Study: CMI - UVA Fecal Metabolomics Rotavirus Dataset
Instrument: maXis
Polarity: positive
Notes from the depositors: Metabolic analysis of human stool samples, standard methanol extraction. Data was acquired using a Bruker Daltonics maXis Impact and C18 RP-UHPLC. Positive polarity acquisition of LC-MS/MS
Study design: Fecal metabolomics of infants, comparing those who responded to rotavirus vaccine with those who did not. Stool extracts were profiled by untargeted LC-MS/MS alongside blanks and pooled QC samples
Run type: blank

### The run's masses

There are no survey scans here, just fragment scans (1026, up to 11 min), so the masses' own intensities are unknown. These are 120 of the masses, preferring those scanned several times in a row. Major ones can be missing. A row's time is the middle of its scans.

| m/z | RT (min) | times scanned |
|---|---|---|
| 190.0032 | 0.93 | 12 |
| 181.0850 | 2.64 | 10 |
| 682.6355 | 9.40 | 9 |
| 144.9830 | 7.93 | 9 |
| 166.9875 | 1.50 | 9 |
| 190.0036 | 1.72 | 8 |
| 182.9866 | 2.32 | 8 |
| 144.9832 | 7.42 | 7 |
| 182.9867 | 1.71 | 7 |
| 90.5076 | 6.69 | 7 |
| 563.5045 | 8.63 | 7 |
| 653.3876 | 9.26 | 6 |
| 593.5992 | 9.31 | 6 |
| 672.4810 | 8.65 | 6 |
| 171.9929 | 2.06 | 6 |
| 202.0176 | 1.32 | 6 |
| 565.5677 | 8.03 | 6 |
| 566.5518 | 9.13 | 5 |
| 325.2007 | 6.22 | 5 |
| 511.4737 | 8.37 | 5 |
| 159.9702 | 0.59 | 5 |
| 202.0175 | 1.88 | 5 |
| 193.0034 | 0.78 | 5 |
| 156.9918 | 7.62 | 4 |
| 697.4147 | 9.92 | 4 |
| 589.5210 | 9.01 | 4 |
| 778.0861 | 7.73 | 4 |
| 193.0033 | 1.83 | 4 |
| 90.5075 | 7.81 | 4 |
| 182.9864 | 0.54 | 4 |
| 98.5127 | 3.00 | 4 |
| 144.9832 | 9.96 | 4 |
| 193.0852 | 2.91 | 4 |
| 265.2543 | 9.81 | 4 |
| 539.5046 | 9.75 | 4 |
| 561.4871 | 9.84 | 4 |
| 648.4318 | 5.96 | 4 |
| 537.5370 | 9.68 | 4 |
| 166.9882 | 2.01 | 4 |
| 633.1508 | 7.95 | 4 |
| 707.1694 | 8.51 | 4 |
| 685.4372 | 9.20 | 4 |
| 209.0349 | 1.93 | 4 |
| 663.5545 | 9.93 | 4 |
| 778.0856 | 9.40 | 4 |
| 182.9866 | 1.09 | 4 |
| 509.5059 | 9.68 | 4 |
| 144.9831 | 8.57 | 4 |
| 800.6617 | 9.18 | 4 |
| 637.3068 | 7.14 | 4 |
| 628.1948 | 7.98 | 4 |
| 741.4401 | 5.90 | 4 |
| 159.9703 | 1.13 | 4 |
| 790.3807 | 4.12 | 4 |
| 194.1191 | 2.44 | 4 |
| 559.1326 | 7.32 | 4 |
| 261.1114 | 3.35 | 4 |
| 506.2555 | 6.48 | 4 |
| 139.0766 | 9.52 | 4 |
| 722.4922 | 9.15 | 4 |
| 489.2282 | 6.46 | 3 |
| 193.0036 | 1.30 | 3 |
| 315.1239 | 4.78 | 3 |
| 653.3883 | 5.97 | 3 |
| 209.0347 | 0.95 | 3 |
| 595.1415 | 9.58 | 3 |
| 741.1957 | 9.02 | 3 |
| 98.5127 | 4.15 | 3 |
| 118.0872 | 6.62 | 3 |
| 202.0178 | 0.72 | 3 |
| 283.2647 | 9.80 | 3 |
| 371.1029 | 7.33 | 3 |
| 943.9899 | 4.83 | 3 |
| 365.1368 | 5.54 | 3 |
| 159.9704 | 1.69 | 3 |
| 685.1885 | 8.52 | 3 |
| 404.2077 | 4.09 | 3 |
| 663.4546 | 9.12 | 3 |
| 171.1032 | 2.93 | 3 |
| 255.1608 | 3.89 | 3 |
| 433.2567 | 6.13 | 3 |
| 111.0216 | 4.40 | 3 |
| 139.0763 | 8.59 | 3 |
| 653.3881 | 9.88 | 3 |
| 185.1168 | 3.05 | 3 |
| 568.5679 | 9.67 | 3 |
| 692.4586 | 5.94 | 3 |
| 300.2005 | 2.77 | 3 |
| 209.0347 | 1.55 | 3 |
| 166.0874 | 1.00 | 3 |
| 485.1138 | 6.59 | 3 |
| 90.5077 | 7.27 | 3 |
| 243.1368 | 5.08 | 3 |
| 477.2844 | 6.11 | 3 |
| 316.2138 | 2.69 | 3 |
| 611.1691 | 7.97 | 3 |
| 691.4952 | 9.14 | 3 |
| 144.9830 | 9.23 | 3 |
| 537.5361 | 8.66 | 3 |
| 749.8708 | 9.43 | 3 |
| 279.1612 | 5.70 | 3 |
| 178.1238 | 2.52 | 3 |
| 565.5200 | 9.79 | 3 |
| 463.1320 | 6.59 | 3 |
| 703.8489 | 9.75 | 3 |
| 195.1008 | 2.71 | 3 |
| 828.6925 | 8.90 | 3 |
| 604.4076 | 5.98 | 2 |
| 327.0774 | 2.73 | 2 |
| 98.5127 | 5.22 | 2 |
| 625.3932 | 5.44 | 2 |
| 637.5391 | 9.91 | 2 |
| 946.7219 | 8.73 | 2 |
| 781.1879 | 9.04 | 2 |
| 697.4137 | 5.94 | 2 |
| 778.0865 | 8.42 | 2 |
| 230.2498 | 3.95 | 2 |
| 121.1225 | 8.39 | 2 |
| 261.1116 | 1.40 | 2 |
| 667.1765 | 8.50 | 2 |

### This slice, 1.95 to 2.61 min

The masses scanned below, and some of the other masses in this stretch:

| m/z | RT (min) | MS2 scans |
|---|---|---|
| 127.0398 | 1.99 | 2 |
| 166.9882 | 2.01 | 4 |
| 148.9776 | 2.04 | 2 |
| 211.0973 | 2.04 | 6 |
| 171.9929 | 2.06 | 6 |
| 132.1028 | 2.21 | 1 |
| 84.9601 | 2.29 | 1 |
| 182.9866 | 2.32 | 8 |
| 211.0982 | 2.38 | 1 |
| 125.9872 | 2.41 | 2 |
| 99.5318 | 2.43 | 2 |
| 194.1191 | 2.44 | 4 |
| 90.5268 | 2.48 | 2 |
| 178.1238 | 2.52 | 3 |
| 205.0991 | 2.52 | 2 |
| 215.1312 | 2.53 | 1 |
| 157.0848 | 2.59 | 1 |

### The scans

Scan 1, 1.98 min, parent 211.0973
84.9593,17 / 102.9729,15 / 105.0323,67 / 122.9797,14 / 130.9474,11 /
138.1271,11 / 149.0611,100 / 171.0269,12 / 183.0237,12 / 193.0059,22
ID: Ion formula C11H15O4+; adduct and structure open. This scan alone may not settle the call.

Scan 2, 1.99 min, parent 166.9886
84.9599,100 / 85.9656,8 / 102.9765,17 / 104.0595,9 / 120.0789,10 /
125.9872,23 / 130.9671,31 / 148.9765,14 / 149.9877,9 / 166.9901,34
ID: Reads as inorganic or metal-containing ion. Confidence 0.80.

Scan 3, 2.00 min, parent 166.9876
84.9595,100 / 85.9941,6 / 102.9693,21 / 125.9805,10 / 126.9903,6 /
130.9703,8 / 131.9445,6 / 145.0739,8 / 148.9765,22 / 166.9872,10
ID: Reads as inorganic or metal-containing ion. Confidence 0.80.

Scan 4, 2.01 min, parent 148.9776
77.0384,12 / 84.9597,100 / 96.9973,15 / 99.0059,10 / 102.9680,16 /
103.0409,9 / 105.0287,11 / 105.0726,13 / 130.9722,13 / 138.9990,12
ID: Probably not a sample metabolite as such: iron adduct ion, FeC2H7NO3+. This scan alone may not settle the call. Confidence 0.94.

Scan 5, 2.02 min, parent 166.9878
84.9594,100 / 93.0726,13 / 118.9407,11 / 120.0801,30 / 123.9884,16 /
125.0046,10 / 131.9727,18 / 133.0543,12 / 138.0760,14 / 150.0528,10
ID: Reads as inorganic or metal-containing ion. This scan alone may not settle the call. Confidence 0.78.

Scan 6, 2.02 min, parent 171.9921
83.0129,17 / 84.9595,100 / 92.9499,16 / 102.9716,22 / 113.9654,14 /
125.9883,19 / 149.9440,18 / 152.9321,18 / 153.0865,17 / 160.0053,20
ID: Fragments with one fitting formula: 83.0129 C4H3O2+. No confident formula. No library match.

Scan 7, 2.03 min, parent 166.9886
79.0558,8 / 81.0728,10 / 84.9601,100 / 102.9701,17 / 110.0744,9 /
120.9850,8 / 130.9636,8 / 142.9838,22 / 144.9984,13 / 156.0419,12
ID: Reads as inorganic or metal-containing ion. This scan alone may not settle the call. Confidence 0.78.

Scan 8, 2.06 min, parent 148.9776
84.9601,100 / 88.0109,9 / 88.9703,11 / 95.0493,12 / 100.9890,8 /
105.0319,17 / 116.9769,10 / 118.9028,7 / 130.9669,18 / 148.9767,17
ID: Probably not a sample metabolite as such: iron adduct ion, FeC2H7NO3+. Confidence 0.96.

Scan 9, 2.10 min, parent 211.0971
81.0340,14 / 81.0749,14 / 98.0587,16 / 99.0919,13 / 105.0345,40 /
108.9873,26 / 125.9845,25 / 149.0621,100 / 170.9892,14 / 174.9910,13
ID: Best ion formula, uncertain: C11H15O4+. Some main peaks are unassigned, so the spectrum may be mixed.

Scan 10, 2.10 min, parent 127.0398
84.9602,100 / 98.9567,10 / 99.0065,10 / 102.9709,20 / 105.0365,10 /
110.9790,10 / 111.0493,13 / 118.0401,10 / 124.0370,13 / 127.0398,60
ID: Best ion formula, uncertain: C6H7O3+. This scan alone may not settle the call. Some main peaks are unassigned, so the spectrum may be mixed.

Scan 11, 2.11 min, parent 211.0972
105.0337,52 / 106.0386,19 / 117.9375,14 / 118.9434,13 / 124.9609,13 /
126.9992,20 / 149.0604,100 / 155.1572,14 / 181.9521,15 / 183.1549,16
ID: Ion formula C11H15O4+; adduct and structure open.

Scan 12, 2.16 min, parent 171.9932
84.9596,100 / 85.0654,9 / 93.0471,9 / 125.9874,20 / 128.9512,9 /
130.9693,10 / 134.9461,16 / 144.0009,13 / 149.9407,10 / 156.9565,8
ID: Reads as inorganic or metal-containing ion. Confidence 0.65.

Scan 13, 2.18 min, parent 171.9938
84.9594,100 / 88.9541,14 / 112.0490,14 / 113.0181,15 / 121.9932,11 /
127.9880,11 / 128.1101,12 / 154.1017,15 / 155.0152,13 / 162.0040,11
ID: No confident formula. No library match.

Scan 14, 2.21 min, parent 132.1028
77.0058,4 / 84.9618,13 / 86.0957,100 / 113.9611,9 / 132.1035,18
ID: Tentatively Leucine, CC(C)CC(N)C(=O)O or a related isomer (C6H13NO2, [M+H]+). Confidence 0.61.
Peak assignments: 86.0957 C5H12N+ (CH2O2 lost) | 132.1035 C6H14NO2+ (precursor)

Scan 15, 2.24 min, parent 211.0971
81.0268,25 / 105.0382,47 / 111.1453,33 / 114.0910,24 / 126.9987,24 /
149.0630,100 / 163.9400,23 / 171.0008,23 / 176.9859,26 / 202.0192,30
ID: Ion formula C11H15O4+; adduct and structure open. This scan alone may not settle the call. Some main peaks are unassigned, so the spectrum may be mixed.

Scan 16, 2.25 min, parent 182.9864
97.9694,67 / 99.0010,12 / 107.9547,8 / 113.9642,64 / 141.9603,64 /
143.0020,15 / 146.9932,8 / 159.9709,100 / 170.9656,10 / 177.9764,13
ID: Reads as inorganic or metal-containing ion. Confidence 0.80.

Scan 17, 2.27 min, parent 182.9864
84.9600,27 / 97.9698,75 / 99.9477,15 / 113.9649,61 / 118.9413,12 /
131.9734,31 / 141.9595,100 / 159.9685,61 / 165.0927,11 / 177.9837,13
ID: Reads as inorganic or metal-containing ion. Confidence 0.80.

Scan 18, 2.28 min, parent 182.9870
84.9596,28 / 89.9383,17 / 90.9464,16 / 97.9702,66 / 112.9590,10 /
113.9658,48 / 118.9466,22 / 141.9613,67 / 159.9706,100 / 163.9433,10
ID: Reads as inorganic or metal-containing ion. Confidence 0.65.

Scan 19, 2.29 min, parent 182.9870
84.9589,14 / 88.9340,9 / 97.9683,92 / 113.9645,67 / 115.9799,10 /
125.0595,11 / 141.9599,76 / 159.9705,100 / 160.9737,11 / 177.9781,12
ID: Reads as inorganic or metal-containing ion. Confidence 0.80.

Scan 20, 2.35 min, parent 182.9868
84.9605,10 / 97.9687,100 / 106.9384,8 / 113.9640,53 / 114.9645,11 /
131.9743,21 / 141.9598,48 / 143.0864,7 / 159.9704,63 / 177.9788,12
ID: Reads as inorganic or metal-containing ion. Confidence 0.80.

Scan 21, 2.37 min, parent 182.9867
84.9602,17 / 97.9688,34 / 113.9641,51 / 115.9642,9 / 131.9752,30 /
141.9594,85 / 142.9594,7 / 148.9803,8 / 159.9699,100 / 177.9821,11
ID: Reads as inorganic or metal-containing ion. Confidence 0.80.

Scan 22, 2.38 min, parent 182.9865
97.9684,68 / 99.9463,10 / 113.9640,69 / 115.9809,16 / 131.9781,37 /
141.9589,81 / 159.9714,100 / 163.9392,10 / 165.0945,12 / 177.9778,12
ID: Reads as inorganic or metal-containing ion. Confidence 0.80.

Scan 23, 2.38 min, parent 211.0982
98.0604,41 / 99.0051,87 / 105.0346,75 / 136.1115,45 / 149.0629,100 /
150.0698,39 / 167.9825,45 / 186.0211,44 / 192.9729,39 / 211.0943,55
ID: Ion formula C11H15O4+; adduct and structure open. This scan alone may not settle the call. Some main peaks are unassigned, so the spectrum may be mixed.

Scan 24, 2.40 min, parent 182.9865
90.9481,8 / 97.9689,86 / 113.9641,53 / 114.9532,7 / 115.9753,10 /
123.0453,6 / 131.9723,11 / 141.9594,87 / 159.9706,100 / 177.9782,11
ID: Reads as inorganic or metal-containing ion. Confidence 0.80.

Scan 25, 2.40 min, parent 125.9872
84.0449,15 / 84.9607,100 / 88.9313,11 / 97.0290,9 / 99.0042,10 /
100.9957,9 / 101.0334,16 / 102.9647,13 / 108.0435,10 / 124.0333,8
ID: Reads as inorganic or metal-containing ion. Confidence 0.80.

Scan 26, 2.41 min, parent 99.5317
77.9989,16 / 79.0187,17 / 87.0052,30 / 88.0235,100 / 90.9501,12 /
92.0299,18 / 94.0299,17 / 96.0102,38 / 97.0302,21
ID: No confident formula. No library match.

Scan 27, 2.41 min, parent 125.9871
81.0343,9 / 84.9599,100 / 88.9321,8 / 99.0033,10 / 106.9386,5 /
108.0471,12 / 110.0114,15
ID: Reads as inorganic or metal-containing ion. This scan alone may not settle the call. Confidence 0.78.

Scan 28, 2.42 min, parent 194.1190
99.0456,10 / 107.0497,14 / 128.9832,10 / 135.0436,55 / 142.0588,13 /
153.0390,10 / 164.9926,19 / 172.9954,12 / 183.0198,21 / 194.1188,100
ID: Ion formula C11H16NO2+; adduct and structure open. This scan alone may not settle the call.

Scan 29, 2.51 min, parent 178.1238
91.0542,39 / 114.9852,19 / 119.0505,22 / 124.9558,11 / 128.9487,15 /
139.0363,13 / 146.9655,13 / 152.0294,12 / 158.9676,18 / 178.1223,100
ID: Best ion formula, uncertain: C11H16NO+. This scan alone may not settle the call.

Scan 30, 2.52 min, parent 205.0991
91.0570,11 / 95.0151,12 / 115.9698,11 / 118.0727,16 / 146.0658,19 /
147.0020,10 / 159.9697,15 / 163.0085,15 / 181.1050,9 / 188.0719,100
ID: Likely Tryptophan, NC(Cc1c[nH]c2ccccc12)C(=O)O (C11H12N2O2, [M+H]+). Confidence 0.78. Class: Indoles and derivatives. This scan alone may not settle the call.
Structure candidates for C11H12N2O2 [M+H]+, most likely first: Tryptophan, NC(Cc1c[nH]c2ccccc12)C(=O)O (78%) | something else (22%)
Peak assignments: 188.0719 C11H10NO2+ (NH3 lost)

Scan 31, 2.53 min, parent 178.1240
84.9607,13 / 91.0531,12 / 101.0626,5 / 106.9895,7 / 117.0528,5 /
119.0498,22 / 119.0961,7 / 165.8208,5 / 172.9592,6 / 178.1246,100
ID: Best ion formula, uncertain: C11H16NO+. This scan alone may not settle the call.

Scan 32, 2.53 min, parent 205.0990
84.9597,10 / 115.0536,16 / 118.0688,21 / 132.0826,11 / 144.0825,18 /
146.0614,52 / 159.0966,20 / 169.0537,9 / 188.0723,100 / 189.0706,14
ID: Ion formula C11H13N2O2+; adduct and structure open. This scan alone may not settle the call.

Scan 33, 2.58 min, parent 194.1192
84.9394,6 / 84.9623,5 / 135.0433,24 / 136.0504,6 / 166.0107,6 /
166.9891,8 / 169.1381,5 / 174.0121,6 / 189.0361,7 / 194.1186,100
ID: Ion formula C11H16NO2+; adduct and structure open. This scan alone may not settle the call.

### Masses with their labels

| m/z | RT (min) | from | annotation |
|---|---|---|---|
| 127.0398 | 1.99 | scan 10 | tentatively C6H7O3+ (the spectrum may be mixed) |
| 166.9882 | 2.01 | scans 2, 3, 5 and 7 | probably an inorganic or metal-containing ion |
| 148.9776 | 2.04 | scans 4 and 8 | probably an iron adduct ion |
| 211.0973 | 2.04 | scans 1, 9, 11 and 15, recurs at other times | probably C11H15O4+ (perhaps background, or a peak's tail) |
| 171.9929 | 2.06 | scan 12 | probably an inorganic or metal-containing ion |
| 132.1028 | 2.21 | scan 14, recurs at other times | tentatively Leucine or an isomer, C6H13NO2 [M+H]+ (perhaps background, or a peak's tail) |
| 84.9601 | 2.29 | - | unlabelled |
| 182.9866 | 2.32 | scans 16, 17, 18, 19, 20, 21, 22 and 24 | probably an inorganic or metal-containing ion |
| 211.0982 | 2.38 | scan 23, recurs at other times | probably C11H15O4+ (the spectrum may be mixed) (perhaps background, or a peak's tail) |
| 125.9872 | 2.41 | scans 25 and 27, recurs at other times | probably an inorganic or metal-containing ion (perhaps background, or a peak's tail) |
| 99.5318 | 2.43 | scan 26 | unlabelled |
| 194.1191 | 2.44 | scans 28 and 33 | probably C11H16NO2+ |
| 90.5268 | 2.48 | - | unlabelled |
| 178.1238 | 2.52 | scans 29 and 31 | tentatively C11H16NO+ |
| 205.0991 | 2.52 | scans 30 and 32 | likely Tryptophan, C11H12N2O2 [M+H]+ |
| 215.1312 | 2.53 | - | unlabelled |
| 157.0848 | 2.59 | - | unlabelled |